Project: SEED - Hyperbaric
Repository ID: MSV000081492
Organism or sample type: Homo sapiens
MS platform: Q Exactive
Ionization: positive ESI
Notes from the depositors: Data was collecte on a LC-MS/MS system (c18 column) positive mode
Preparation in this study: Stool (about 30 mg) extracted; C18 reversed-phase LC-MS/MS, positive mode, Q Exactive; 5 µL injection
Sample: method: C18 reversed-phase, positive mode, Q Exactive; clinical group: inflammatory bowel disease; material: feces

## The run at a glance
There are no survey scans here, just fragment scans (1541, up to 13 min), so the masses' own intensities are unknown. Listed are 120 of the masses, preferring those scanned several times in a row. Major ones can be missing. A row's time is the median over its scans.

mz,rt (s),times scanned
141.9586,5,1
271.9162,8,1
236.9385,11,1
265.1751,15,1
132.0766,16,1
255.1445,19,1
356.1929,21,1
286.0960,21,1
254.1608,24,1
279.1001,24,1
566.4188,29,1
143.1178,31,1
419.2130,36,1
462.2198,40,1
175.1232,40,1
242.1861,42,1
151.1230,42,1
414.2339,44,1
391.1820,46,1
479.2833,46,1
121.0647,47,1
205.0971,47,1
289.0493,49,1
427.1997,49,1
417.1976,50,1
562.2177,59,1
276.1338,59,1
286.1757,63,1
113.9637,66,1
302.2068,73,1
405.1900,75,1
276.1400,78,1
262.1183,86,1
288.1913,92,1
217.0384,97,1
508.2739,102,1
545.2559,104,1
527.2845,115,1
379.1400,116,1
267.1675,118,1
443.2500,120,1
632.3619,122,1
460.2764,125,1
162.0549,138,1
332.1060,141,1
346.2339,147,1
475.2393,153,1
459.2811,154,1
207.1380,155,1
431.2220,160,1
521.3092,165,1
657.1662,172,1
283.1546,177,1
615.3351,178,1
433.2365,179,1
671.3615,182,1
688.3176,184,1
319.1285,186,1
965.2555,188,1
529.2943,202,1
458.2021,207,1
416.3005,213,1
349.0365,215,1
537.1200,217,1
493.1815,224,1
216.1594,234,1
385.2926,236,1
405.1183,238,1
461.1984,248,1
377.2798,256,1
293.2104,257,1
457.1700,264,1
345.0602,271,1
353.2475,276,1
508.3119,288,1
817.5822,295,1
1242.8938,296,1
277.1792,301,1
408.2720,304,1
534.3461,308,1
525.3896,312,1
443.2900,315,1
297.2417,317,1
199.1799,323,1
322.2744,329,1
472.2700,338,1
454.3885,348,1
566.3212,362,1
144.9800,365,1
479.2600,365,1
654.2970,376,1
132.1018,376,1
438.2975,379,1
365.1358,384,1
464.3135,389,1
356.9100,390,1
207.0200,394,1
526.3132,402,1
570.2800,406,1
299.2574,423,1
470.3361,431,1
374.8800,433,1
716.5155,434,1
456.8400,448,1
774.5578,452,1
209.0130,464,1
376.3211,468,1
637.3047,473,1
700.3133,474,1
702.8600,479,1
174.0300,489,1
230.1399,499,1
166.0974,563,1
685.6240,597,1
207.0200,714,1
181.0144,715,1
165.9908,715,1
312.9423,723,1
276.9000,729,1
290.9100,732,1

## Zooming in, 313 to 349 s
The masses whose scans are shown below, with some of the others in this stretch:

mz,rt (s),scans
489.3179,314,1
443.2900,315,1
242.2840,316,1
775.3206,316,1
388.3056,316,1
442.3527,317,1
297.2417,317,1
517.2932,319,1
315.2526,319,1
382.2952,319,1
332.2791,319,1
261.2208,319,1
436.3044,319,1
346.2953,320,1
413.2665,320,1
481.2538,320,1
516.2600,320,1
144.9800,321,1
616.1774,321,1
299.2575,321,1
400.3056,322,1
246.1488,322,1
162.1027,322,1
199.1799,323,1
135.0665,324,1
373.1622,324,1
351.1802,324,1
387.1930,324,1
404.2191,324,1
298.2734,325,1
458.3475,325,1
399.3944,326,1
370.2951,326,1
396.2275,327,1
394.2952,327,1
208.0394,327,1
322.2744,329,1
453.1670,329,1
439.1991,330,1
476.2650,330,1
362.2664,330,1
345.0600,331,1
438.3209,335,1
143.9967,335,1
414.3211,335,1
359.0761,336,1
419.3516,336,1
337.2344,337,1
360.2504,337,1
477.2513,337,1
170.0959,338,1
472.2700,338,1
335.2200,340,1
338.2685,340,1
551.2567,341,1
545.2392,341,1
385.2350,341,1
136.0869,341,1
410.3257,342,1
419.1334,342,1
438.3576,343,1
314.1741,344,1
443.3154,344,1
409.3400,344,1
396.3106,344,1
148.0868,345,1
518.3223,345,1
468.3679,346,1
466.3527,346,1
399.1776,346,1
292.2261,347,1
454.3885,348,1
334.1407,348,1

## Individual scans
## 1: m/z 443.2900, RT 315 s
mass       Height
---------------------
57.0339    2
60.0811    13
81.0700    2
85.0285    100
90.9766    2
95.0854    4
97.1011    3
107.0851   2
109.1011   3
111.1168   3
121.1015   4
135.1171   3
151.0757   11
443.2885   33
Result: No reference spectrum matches. Tentative formulas, best first: C26H39N2O4+, score 0.80. Top candidate: [M+H]+ of C26H38N2O4. If C26H39N2O4+: fragment formulas: 151.0757 C9H11O2+, 121.1015 C9H13+, 85.0285 C4H5O2+, 60.0811 C3H10N+.

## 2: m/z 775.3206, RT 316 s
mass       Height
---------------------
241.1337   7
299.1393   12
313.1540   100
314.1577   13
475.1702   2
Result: The ion is C40H47N4O12+. Estimated probability 0.97.
Peaks:
- 241.1337 = C15H17N2O+
- 299.1393 = C17H19N2O3+
- 313.1540 = C18H21N2O3+

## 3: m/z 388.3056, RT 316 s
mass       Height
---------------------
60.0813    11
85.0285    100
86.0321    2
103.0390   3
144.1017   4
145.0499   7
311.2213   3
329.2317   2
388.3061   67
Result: Level 3: CAR 14:0;O | C21H41NO5 | [M+H]+.
Peaks:
- 60.0813 = C3H10N+
- 85.0285 = C4H5O2+
- 144.1017 = C7H14NO2+
- 145.0499 = C6H9O4+
- 388.3061 = C21H42NO5+ (precursor)

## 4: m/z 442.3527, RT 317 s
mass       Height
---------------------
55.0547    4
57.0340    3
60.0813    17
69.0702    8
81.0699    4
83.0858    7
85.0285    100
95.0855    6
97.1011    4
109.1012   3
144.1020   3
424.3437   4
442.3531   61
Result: [M+H]+ of CAR 18:1;O, C25H47NO5 (rule-based lipid annotation). The places of the oxygens and of any double bond are not determined.
Peaks:
- 55.0547 = C4H7+
- 60.0813 = C3H10N+
- 69.0702 = C5H9+
- 81.0699 = C6H9+
- 83.0858 = C6H11+
- 85.0285 = C4H5O2+
- 95.0855 = C7H11+
- 442.3531 = C25H48NO5+ (precursor)

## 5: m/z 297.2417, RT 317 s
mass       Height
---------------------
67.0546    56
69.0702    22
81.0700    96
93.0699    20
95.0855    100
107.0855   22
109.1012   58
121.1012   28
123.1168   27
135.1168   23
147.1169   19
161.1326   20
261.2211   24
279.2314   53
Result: The ion is C18H33O3+. Estimated probability 1.00.
Peaks:
- 67.0546 = C5H7+
- 69.0702 = C5H9+
- 81.0700 = C6H9+
- 93.0699 = C7H9+
- 95.0855 = C7H11+
- 107.0855 = C8H11+
- 109.1012 = C8H13+
- 121.1012 = C9H13+
- 123.1168 = C9H15+
- 135.1168 = C10H15+
- 147.1169 = C11H15+
- 161.1326 = C12H17+
- 261.2211 = C18H29O+ (loss of 2 H2O)
- 279.2314 = C18H31O2+ (loss of H2O)

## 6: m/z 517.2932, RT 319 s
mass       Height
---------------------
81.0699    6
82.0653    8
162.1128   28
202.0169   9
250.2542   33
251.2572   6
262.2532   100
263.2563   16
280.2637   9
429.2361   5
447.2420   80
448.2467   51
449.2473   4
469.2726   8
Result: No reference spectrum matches. Formula: undetermined. Low-mass fragments fit 162.1128 C7H16NO3+, 82.0653 C5H8N+, 81.0699 C6H9+.

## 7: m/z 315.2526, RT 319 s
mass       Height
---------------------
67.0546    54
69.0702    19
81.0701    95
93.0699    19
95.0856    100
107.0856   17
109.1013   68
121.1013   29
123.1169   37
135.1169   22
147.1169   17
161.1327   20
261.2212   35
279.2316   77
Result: Likely formula C18H34O4 ([M+H]+, ion C18H35O4+). Estimated probability 0.81.
Structure candidates for C18H34O4 [M+H]+, most likely first:
- 18-hydroxy-(9,10)-epoxy-octadecanoate, O=C(O)CCCCCCCC1OC1CCCCCCCCO (0.10)
- none of these (0.90)
Peaks:
- 67.0546 = C5H7+
- 69.0702 = C5H9+
- 81.0701 = C6H9+
- 93.0699 = C7H9+
- 95.0856 = C7H11+
- 107.0856 = C8H11+
- 109.1013 = C8H13+
- 121.1013 = C9H13+
- 123.1169 = C9H15+
- 135.1169 = C10H15+
- 147.1169 = C11H15+
- 161.1327 = C12H17+
- 261.2212 = C18H29O+ (loss of 3 H2O)
- 279.2316 = C18H31O2+ (loss of 2 H2O)

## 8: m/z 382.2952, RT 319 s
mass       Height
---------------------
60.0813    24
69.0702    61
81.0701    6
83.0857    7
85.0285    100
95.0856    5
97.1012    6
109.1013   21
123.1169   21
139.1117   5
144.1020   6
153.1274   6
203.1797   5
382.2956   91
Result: Level 3: CAR 15:2 | C22H39NO4 | [M+H]+.
Peaks:
- 60.0813 = C3H10N+
- 69.0702 = C5H9+
- 81.0701 = C6H9+
- 83.0857 = C6H11+
- 85.0285 = C4H5O2+
- 95.0856 = C7H11+
- 97.1012 = C7H13+
- 109.1013 = C8H13+
- 123.1169 = C9H15+
- 139.1117 = C9H15O+
- 144.1020 = C7H14NO2+
- 153.1274 = C10H17O+
- 203.1797 = C15H23+
- 382.2956 = C22H40NO4+ (precursor)

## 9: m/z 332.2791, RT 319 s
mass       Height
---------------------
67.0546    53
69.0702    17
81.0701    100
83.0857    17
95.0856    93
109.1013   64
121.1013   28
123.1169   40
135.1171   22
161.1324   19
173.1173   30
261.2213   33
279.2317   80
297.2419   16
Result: Appears at about the same time as scan 7, and together they fit one molecule, C18H34O4, as [M+H]+ there and [M+NH4]+ here. So this ion is probably C18H38NO4+.
Peaks:
- 67.0546 = C5H7+
- 69.0702 = C5H9+
- 81.0701 = C6H9+
- 83.0857 = C6H11+
- 95.0856 = C7H11+
- 109.1013 = C8H13+
- 121.1013 = C9H13+
- 123.1169 = C9H15+
- 135.1171 = C10H15+
- 161.1324 = C12H17+
- 173.1173 = C9H17O3+
- 261.2213 = C18H29O+
- 279.2317 = C18H31O2+ (loss of 2 H2O + NH3)
- 297.2419 = C18H33O3+ (loss of H2O + NH3)

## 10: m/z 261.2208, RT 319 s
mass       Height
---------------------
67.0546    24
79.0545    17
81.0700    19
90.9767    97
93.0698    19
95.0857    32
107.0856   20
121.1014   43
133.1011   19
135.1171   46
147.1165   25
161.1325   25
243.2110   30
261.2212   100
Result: The ion is C18H29O+. Estimated probability 1.00.
Peaks:
- 67.0546 = C5H7+
- 79.0545 = C6H7+
- 81.0700 = C6H9+
- 93.0698 = C7H9+
- 95.0857 = C7H11+
- 107.0856 = C8H11+
- 121.1014 = C9H13+
- 133.1011 = C10H13+
- 135.1171 = C10H15+
- 147.1165 = C11H15+
- 161.1325 = C12H17+
- 243.2110 = C18H27+ (loss of H2O)
- 261.2212 = C18H29O+ (precursor)

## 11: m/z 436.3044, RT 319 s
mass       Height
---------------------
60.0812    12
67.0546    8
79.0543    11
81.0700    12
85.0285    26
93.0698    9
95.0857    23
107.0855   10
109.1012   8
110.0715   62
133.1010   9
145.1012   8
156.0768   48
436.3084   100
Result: CAR 18:4;O, C25H41NO5, [M+H]+; acylcarnitine by its class-specific fragments.
Peaks:
- 60.0812 = C3H10N+
- 67.0546 = C5H7+
- 79.0543 = C6H7+
- 81.0700 = C6H9+
- 85.0285 = C4H5O2+
- 93.0698 = C7H9+
- 95.0857 = C7H11+
- 107.0855 = C8H11+
- 109.1012 = C8H13+
- 133.1010 = C10H13+
- 145.1012 = C11H13+
- 436.3084 = C25H42NO5+ (precursor)

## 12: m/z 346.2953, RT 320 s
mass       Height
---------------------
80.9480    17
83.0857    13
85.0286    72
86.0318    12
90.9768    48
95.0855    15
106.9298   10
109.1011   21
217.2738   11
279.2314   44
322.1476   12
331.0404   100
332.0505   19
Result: Tentative composition C19H40NO4+. The call may need more than this one scan.

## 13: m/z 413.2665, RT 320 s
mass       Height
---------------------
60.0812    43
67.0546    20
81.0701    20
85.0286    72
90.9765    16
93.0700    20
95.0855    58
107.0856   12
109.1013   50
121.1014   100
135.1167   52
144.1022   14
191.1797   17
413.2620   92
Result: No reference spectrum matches. Formula: undetermined. Low-mass fragments fit 144.1022 C7H14NO2+, 135.1167 C10H15+, 121.1014 C9H13+, 109.1013 C8H13+, 107.0856 C8H11+, 95.0855 C7H11+, 93.0700 C7H9+, 85.0286 C4H5O2+, 81.0701 C6H9+, 67.0546 C5H7+, 60.0812 C3H10N+. Often a marker: 85.0286 (the acylcarnitine marker); isomers are possible.

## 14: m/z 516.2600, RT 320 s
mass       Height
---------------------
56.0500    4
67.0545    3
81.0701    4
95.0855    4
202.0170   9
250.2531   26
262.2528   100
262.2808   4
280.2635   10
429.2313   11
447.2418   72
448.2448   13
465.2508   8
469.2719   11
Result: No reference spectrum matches. Tentative formulas, best first: C25H42NO8S+, score 0.10.

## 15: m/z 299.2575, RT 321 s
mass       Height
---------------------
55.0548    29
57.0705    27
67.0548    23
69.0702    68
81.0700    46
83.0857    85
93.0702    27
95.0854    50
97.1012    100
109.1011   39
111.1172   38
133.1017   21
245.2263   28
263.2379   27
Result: The ion is C18H35O3+. Estimated probability 1.00.
Peaks:
- 55.0548 = C4H7+
- 57.0705 = C4H9+
- 67.0548 = C5H7+
- 69.0702 = C5H9+
- 81.0700 = C6H9+
- 83.0857 = C6H11+
- 93.0702 = C7H9+
- 95.0854 = C7H11+
- 97.1012 = C7H13+
- 109.1011 = C8H13+
- 111.1172 = C8H15+
- 133.1017 = C10H13+
- 245.2263 = C18H29+ (loss of 3 H2O)
- 263.2379 = C18H31O+ (loss of 2 H2O)

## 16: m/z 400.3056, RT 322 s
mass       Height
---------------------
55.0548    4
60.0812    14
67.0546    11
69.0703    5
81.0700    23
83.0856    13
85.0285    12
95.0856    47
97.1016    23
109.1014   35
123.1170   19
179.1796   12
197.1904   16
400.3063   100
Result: Likely formula C22H41NO5 ([M+H]+, ion C22H42NO5+). Estimated probability 0.73.
Peaks:
- 55.0548 = C4H7+
- 60.0812 = C3H10N+
- 67.0546 = C5H7+
- 69.0703 = C5H9+
- 81.0700 = C6H9+
- 83.0856 = C6H11+
- 85.0285 = C4H5O2+
- 95.0856 = C7H11+
- 97.1016 = C7H13+
- 109.1014 = C8H13+
- 123.1170 = C9H15+
- 179.1796 = C13H23+
- 197.1904 = C13H25O+
- 400.3063 = C22H42NO5+ (precursor)

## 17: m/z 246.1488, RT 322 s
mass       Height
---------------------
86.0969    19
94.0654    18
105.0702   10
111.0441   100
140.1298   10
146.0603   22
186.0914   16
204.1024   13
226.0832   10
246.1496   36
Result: Likely formula C15H19NO2 ([M+H]+, ion C15H20NO2+). Estimated probability 0.80.
Peaks:
- 86.0969 = C5H12N+
- 94.0654 = C6H8N+
- 105.0702 = C8H9+
- 111.0441 = C6H7O2+
- 146.0603 = C9H8NO+
- 186.0914 = C12H12NO+ (loss of C3H8O)
- 204.1024 = C12H14NO2+ (loss of C3H6)
- 246.1496 = C15H20NO2+ (precursor)

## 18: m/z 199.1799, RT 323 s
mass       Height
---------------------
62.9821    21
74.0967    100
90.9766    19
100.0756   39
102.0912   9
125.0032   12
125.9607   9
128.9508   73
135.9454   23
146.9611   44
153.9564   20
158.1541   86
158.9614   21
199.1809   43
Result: Tentative composition C11H23N2O+.

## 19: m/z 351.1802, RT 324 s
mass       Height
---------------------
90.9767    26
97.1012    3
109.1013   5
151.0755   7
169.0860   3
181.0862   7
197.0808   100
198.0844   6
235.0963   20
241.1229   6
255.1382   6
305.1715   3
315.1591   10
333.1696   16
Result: Likely formula C19H26O6 ([M+H]+, ion C19H27O6+). Estimated probability 0.81.
Peaks:
- 109.1013 = C8H13+
- 151.0755 = C9H11O2+
- 181.0862 = C10H13O3+
- 197.0808 = C10H13O4+
- 235.0963 = C13H15O4+
- 241.1229 = C16H17O2+
- 255.1382 = C17H19O2+
- 315.1591 = C19H23O4+ (loss of 2 H2O)
- 333.1696 = C19H25O5+ (loss of H2O)

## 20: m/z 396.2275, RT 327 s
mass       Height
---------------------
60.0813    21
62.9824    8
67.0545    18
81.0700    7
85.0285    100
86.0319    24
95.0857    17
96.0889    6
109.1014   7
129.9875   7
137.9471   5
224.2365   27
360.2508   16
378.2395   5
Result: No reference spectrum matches. Formula: undetermined. Neutral losses: HCl to 360.2508. Low-mass fragments fit 109.1014 C8H13+, 95.0857 C7H11+, 85.0285 C4H5O2+, 81.0700 C6H9+, 67.0545 C5H7+, 60.0813 C3H10N+. Often a marker: 85.0285 (the acylcarnitine marker); isomers are possible.

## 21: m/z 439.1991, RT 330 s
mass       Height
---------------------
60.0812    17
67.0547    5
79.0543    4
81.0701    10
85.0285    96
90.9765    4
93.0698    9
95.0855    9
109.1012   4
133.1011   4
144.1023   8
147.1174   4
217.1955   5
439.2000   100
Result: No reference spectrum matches. Tentative formulas, best first: C26H28N2NaO3+, score 0.09. Low-mass fragments fit 144.1023 C7H14NO2+, 95.0855 C7H11+, 93.0698 C7H9+, 85.0285 C4H5O2+, 81.0701 C6H9+, 60.0812 C3H10N+. Often a marker: 85.0285 (the acylcarnitine marker); isomers are possible.

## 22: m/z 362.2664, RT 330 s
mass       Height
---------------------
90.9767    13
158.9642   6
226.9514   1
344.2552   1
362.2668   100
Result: The ion is C20H37NNaO3+. This ion alone may not settle the call.

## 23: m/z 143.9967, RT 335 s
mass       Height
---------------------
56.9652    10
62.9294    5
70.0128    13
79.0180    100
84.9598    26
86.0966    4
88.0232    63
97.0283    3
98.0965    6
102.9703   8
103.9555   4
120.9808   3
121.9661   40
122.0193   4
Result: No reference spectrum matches. Formula: undetermined. Low-mass fragments fit 79.0180 C5H3O+.

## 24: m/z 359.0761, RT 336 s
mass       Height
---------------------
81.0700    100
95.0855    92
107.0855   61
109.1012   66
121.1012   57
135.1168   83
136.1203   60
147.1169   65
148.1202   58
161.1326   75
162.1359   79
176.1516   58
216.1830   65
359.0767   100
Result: Tentative composition C18H15O8+. The call may need more than this one scan.

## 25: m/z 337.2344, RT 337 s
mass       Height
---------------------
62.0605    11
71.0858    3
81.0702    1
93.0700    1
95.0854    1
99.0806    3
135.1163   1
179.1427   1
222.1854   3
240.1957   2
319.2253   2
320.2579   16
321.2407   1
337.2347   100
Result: Tentative composition C18H34NaO4+.

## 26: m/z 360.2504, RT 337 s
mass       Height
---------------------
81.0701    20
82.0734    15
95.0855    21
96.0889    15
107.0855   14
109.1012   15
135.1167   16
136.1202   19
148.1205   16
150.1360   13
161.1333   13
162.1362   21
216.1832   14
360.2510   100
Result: The ion is C20H35NNaO3+. This ion alone may not settle the call.

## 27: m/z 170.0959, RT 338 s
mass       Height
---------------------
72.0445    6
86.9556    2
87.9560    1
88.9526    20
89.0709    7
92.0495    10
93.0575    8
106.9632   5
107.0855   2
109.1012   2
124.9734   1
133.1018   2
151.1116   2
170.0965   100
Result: The ion is C12H12N+. This scan alone may not settle the call.

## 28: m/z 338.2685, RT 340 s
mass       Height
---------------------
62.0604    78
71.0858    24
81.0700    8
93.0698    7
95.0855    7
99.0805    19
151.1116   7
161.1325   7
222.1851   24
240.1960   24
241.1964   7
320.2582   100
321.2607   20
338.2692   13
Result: Probably NAE 18:3;O, C20H35NO3, as [M+H]+. Estimated probability 0.81.
Peaks:
- 62.0604 = C2H8NO+
- 71.0858 = C5H11+
- 81.0700 = C6H9+
- 93.0698 = C7H9+
- 95.0855 = C7H11+
- 99.0805 = C6H11O+
- 151.1116 = C10H15O+
- 161.1325 = C12H17+
- 222.1851 = C14H24NO+
- 240.1960 = C14H26NO2+ (loss of C6H10O)
- 320.2582 = C20H34NO2+ (loss of H2O)
- 338.2692 = C20H36NO3+ (precursor)

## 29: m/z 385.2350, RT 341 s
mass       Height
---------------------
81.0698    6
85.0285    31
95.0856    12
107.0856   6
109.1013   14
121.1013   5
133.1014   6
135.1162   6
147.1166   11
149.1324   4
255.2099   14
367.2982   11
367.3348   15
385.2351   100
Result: Tentative composition C22H34NaO4+. Estimated probability 0.54.
Peaks:
- 81.0698 = C6H9+
- 85.0285 = C4H5O2+
- 95.0856 = C7H11+
- 107.0856 = C8H11+
- 109.1013 = C8H13+
- 121.1013 = C9H13+
- 133.1014 = C10H13+
- 135.1162 = C10H15+
- 147.1166 = C11H15+
- 149.1324 = C11H17+
- 255.2099 = C19H27+
- 385.2351 = C22H34NaO4+ (precursor)

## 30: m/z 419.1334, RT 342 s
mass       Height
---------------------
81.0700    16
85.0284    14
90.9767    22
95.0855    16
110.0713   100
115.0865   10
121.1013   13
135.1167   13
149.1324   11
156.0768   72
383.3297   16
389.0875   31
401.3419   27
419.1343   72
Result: Tentative composition C21H23O9+. The call may need more than this one scan.

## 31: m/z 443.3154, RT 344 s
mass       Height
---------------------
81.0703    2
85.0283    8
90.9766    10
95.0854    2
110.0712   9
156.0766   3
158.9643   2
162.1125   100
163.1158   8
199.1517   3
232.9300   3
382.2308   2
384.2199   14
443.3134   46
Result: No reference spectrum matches. Formula: undetermined. Low-mass fragments fit 162.1125 C7H16NO3+, 110.0712 C5H8N3+, 85.0283 C4H5O2+.

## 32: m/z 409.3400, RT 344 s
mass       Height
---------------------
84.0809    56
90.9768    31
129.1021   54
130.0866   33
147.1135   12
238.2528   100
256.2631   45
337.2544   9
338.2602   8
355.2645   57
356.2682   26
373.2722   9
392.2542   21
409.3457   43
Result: Tentative composition C24H45N2O3+. This scan alone may not settle the call. Estimated probability 0.52.
Peaks:
- 84.0809 = C5H10N+
- 129.1021 = C6H13N2O+
- 130.0866 = C6H12NO2+
- 147.1135 = C6H15N2O2+
- 238.2528 = C16H32N+
- 256.2631 = C16H34NO+
- 409.3457 = C24H45N2O3+ (precursor)

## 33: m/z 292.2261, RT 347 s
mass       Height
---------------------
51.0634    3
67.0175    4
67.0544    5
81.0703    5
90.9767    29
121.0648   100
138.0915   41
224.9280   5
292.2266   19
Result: [M+H]+ of C18H29NO2; best candidate, uncertain: N-[2-(4-hydroxyphenyl)ethyl]decanamide, CCCCCCCCCC(=O)NCCc1ccc(O)cc1. Estimated probability 0.53. Likely class: Phenols.
Structure candidates for C18H29NO2 [M+H]+, most likely first:
- N-[2-(4-hydroxyphenyl)ethyl]decanamide, CCCCCCCCCC(=O)NCCc1ccc(O)cc1 (0.53)
- none of these (0.47)
Peaks:
- 67.0544 = C5H7+
- 81.0703 = C6H9+
- 121.0648 = C8H9O+
- 138.0915 = C8H12NO+
- 292.2266 = C18H30NO2+ (precursor)

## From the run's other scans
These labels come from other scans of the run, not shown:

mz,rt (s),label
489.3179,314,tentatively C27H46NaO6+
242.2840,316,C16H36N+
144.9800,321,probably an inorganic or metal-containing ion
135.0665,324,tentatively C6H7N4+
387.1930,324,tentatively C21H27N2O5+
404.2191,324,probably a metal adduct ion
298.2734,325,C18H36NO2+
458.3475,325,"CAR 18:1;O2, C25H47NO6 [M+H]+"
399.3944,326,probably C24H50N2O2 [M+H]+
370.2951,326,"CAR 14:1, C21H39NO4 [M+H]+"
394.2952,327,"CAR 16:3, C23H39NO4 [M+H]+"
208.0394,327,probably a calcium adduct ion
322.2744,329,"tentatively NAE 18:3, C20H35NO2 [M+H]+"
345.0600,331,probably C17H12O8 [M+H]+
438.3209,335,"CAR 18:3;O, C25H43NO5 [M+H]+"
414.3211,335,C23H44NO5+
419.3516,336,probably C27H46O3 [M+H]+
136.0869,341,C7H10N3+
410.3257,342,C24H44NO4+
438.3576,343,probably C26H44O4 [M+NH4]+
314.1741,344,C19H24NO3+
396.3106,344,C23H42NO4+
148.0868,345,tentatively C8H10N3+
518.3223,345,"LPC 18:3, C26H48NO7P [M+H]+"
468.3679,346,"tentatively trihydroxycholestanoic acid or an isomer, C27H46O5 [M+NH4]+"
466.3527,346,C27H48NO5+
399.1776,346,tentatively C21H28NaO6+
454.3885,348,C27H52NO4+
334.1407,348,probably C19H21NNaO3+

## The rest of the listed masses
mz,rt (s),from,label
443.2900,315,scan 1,unknown
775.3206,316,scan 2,C40H47N4O12+
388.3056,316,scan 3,"CAR 14:0;O, C21H41NO5 [M+H]+"
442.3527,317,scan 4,"CAR 18:1;O, C25H47NO5 [M+H]+"
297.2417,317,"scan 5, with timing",probably [M+H-H2O]+ of the molecule that gives 315.2526 (C18H34O4)
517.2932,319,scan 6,unknown
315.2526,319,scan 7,probably C18H34O4 [M+H]+
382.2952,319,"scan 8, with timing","CAR 15:2, C22H39NO4 [M+H]+, though it may just be [M+H-H2O]+ of the molecule that gives 400.3056 (C22H41NO5)"
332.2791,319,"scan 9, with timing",probably [M+NH4]+ of the molecule that gives 315.2526 (C18H34O4)
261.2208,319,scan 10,C18H29O+
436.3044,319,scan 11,"CAR 18:4;O, C25H41NO5 [M+H]+"
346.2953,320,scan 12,tentatively C19H40NO4+
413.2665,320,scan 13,unknown
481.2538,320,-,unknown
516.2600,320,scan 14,unknown
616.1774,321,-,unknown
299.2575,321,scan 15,C18H35O3+
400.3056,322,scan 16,probably C22H41NO5 [M+H]+
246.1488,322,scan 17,probably C15H19NO2 [M+H]+
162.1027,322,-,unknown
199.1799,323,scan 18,tentatively C11H23N2O+
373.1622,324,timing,probably [M+Na]+ of the molecule that gives 351.1802 (C19H26O6)
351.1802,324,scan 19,probably C19H26O6 [M+H]+
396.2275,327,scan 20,unknown
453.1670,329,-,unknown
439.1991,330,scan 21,unknown
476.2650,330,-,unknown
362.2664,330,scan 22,probably C20H37NNaO3+
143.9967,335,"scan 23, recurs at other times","unknown (perhaps background, or a peak's tail)"
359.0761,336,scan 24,tentatively C18H15O8+
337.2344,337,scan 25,tentatively C18H34NaO4+
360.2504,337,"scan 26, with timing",probably [M+Na]+ of the molecule that gives 338.2685 (likely NAE 18:3;O)
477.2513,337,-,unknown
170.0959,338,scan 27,probably C12H12N+
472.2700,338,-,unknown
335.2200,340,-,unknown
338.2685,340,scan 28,"likely NAE 18:3;O, C20H35NO3 [M+H]+"
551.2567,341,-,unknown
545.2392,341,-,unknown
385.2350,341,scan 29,tentatively C22H34NaO4+
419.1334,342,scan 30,tentatively C21H23O9+
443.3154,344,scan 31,unknown
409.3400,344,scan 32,tentatively C24H45N2O3+
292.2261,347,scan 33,"tentatively N-[2-(4-hydroxyphenyl)ethyl]decanamide, C18H29NO2 [M+H]+"

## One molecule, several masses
- At 319 s, 3 masses probably come from one molecule, C18H34O4: 315.2526 [M+H]+, 332.2791 [M+NH4]+ and 297.2417 [M+H-H2O]+.
- At 324 s, 2 masses probably come from one molecule, C19H26O6: 351.1802 [M+H]+ and 373.1622 [M+Na]+.
- At 340 s, 2 masses probably come from one molecule, likely NAE 18:3;O (C20H35NO3): 338.2685 [M+H]+ and 360.2504 [M+Na]+.